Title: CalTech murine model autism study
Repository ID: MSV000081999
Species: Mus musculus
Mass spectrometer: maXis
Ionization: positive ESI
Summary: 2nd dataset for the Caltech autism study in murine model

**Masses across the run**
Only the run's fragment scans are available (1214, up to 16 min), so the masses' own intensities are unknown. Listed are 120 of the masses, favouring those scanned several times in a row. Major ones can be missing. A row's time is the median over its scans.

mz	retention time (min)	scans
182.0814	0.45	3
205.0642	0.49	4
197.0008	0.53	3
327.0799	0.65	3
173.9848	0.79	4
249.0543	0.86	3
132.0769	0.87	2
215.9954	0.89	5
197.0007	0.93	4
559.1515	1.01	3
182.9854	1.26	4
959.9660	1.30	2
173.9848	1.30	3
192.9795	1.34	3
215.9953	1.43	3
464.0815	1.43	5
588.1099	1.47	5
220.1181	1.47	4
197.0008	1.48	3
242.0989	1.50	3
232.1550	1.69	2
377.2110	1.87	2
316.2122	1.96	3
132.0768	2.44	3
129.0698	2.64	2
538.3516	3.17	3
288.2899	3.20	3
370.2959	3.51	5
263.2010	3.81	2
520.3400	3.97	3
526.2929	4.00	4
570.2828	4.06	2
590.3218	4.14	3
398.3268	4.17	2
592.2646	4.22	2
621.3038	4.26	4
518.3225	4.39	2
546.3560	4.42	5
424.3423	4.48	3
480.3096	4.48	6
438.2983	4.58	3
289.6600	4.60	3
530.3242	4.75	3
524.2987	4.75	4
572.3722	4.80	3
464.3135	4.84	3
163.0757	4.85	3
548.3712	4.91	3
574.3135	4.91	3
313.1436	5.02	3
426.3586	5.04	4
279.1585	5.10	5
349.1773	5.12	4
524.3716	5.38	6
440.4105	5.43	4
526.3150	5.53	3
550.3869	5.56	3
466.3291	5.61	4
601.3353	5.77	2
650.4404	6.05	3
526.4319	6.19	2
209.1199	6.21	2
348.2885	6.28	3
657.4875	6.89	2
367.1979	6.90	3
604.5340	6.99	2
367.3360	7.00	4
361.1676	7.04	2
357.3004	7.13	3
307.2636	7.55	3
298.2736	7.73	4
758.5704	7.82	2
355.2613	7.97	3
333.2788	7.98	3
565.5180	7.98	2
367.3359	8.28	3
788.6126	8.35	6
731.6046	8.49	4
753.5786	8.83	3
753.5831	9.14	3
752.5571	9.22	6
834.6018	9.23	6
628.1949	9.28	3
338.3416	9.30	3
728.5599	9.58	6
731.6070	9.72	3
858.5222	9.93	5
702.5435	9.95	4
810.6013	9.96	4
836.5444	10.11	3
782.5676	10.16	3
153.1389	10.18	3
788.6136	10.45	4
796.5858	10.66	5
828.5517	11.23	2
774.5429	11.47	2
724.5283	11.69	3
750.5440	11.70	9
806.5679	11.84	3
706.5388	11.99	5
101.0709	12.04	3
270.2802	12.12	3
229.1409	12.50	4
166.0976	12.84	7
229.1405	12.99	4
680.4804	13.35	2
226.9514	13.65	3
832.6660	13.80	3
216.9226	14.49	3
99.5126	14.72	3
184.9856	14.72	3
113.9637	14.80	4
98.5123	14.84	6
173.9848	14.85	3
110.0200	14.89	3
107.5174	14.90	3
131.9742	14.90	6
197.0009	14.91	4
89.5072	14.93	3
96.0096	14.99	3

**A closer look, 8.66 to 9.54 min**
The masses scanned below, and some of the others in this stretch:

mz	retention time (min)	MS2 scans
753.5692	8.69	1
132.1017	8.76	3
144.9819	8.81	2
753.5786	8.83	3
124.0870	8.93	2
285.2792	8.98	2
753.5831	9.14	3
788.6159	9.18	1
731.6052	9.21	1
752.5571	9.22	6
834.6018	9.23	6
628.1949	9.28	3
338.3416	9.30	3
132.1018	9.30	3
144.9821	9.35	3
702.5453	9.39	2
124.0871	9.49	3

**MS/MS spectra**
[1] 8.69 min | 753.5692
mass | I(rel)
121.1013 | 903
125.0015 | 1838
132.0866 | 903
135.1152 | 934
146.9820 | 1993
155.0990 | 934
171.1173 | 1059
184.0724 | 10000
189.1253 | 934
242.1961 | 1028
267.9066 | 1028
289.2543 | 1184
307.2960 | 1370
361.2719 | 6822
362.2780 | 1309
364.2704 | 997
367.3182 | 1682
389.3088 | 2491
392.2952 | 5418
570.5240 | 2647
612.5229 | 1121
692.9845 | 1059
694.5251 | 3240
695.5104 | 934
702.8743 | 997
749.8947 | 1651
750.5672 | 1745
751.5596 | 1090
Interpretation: Small ions: 171.1173 C13H15+, 121.1013 C9H13+.

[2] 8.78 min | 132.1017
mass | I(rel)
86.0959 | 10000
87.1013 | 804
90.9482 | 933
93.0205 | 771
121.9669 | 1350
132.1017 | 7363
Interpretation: Precursor loses CH2O2 to 86.0959. Tentatively Leucine, CC(C)CC(N)C(=O)O or a related isomer (C6H13NO2, [M+H]+). Class: Carboxylic acids and derivatives. A better scan would help confirm this.

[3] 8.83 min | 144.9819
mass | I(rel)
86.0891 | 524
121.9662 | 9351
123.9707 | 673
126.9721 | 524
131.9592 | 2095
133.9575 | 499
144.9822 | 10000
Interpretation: Reads as inorganic or metal-containing ion.

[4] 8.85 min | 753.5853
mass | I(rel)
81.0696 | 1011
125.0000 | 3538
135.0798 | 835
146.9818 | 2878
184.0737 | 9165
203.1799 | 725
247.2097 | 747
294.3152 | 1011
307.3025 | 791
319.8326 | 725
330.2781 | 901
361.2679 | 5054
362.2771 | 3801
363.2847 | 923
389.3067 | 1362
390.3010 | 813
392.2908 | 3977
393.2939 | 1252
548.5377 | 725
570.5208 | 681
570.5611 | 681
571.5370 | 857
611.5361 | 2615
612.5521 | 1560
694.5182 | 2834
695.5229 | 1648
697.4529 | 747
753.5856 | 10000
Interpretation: Ion formula probably C41H83N2NaO6P+. Another ion of the same compound would help confirm this.

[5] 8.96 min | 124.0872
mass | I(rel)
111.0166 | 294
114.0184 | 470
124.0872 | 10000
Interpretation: Ion formula probably C6H10N3+. A better scan would help confirm this.

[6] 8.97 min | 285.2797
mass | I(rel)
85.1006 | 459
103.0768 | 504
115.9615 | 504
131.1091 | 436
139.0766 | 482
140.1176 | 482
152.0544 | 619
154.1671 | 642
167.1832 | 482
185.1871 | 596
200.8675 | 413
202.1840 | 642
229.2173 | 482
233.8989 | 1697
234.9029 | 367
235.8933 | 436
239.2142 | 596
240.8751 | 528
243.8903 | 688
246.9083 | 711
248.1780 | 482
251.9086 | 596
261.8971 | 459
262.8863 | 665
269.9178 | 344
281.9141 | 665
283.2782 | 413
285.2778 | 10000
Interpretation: Precursor loses C4H8 to 229.2173. Ion formula probably C18H37O2+. A better scan would help confirm this.

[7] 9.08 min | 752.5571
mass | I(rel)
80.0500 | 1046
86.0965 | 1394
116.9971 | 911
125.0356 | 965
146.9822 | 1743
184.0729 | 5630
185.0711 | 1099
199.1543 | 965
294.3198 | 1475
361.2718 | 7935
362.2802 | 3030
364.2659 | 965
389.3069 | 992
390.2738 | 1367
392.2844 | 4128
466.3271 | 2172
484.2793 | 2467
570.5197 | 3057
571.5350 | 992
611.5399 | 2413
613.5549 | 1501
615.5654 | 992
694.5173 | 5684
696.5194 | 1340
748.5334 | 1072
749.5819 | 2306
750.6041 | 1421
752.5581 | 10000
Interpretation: Precursor loses C2H8NO4P to 611.5399. Ion formula probably C43H79NO7P+. Class: Glycerophospholipids. A better scan would help confirm this.

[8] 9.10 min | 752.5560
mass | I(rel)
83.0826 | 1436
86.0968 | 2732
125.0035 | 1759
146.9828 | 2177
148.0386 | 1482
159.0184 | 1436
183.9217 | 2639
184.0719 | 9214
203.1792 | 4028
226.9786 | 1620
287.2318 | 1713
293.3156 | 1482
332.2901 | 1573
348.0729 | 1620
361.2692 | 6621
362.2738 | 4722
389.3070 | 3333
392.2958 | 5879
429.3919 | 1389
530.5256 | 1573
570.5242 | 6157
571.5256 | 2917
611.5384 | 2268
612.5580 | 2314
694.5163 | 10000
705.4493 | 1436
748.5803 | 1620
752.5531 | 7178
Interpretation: Precursor loses C2H8NO4P to 611.5384. Small ions: 86.0968 C5H12N+.

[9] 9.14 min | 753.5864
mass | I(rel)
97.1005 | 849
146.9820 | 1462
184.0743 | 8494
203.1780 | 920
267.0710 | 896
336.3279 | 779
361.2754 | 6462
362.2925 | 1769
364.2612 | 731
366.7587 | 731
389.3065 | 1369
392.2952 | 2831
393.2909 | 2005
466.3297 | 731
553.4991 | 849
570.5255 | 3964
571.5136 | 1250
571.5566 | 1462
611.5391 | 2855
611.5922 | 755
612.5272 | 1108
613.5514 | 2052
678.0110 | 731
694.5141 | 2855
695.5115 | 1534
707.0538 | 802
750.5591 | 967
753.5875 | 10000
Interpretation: Precursor loses C3H9N to 694.5141. Ion formula probably C41H83N2NaO6P+. Another ion of the same compound would help confirm this.

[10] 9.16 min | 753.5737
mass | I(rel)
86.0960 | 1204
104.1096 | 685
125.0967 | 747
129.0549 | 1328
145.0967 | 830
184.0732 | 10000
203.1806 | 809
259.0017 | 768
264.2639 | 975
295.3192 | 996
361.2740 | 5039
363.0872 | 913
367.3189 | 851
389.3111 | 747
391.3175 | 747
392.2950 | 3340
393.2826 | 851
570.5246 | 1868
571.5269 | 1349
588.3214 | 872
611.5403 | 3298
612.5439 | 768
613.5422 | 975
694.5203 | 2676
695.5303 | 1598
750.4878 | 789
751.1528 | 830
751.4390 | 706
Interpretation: Small ions: 145.0967 C6H13N2O2+, 129.0549 C6H9O3+, 125.0967 C8H13O+, 86.0960 C5H12N+.

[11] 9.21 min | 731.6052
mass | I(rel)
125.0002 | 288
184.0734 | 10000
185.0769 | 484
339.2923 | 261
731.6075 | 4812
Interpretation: Ion formula C41H84N2O6P+; adduct and structure open. Class: Sphingolipids.

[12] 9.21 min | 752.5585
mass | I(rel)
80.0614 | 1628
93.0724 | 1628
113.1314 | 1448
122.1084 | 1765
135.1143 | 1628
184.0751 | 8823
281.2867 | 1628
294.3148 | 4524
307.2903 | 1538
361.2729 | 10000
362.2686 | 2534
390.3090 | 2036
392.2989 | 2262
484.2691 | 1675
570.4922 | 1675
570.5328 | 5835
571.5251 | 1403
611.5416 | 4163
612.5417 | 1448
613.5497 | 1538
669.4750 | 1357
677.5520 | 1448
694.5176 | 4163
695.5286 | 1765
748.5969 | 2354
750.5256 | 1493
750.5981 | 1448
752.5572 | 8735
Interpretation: Precursor loses C2H8NO4P to 611.5416. Ion formula probably C43H79NO7P+. Class: Glycerophospholipids.

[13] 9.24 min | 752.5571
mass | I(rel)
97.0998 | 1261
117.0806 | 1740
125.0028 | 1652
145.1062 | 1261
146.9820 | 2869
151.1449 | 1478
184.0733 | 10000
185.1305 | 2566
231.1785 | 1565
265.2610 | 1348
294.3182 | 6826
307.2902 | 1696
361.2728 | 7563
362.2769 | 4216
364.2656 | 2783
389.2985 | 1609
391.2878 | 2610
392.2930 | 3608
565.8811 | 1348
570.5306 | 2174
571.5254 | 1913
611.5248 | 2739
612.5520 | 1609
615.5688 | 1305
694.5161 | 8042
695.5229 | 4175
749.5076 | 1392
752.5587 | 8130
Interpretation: Ion formula probably C43H79NO7P+. Class: Glycerophospholipids.

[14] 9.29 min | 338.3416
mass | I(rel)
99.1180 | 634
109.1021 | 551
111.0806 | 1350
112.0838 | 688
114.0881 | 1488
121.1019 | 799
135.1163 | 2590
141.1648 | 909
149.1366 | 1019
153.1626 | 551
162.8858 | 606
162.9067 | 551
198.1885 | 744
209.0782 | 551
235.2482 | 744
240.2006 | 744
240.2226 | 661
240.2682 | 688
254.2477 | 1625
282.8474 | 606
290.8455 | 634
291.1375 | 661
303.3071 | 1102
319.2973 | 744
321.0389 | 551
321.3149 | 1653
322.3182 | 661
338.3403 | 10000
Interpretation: Precursor loses NH3 to 321.3149. Tentatively the lipid FA 22:1 amide (C22H43NO, [M+H]+).

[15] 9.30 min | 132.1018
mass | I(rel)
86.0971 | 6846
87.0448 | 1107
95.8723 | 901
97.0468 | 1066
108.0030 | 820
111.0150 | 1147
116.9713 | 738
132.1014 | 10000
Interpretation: Precursor loses C2H7N to 87.0448, CH2O2 to 86.0971. Ion C6H14NO2+, likely [M+H]+ of C6H13NO2; structure open. Class: Carboxylic acids and derivatives. A better scan would help confirm this.
Candidates for C6H13NO2 [M+H]+, with the chance of each:
- Leucine, CC(C)CC(N)C(=O)O (0.26)
- Isoleucine, CCC(C)C(N)C(=O)O (0.05)
- other (0.69)

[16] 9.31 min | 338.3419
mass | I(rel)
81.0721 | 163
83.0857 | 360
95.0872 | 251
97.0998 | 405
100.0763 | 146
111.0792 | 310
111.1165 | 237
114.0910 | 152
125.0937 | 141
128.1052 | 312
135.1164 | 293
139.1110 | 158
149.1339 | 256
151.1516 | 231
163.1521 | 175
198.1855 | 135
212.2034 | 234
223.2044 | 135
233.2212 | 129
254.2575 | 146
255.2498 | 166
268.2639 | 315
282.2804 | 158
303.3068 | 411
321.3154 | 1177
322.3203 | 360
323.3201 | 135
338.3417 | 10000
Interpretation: Precursor loses NH3 to 321.3154, C4H8 to 282.2804. Likely the lipid FA 22:1 amide (C22H43NO, [M+H]+).

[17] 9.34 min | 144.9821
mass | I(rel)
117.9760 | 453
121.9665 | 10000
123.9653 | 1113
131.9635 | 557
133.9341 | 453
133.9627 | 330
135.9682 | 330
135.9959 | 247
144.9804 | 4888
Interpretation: Reads as inorganic or metal-containing ion.

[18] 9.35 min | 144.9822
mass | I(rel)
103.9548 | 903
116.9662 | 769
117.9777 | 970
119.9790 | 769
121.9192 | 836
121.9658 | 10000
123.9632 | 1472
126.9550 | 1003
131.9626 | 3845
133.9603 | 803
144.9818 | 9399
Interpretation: Reads as inorganic or metal-containing ion.

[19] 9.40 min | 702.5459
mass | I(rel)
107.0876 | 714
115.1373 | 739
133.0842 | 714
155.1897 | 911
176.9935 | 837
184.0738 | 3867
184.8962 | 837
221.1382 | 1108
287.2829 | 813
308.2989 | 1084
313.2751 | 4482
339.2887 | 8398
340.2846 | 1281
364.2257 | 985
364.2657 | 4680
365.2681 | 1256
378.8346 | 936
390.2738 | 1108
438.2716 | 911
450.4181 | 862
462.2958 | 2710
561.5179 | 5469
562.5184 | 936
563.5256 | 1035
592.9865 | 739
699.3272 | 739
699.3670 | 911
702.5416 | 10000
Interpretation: Likely the lipid PE O-34:2 (C39H76NO7P, [M+H]+).

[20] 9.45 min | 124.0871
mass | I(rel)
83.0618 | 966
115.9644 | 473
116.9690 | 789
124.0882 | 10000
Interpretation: Ion formula probably C6H10N3+. A better scan would help confirm this.

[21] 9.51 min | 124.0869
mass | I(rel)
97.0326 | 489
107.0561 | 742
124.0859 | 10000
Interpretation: Ion formula C6H10N3+; adduct and structure open. A better scan would help confirm this.

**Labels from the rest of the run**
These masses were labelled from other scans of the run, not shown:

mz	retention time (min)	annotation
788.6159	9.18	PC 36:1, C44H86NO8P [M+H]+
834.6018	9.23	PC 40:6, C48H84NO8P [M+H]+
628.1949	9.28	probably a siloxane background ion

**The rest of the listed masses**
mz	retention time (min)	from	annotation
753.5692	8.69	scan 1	unknown
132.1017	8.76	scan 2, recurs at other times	tentatively Leucine or an isomer, C6H13NO2 [M+H]+ (perhaps background, or a peak's tail)
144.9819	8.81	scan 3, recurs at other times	probably an inorganic or metal-containing ion (perhaps background, or a peak's tail)
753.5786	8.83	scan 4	tentatively C41H83N2NaO6P+
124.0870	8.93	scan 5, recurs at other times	tentatively C6H10N3+ (perhaps background, or a peak's tail)
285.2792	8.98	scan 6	tentatively C18H37O2+
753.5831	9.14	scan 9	tentatively C41H83N2NaO6P+
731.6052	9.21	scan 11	C41H84N2O6P+
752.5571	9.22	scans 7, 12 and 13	tentatively C43H79NO7P+
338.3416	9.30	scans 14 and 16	likely FA 22:1 amide, C22H43NO [M+H]+, usually a lab contaminant
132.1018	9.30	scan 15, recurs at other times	probably C6H13NO2 [M+H]+ (perhaps background, or a peak's tail)
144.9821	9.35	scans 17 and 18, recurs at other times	probably an inorganic or metal-containing ion (perhaps background, or a peak's tail)
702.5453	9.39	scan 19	likely PE O-34:2, C39H76NO7P [M+H]+
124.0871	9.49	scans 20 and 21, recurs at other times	tentatively C6H10N3+ (perhaps background, or a peak's tail)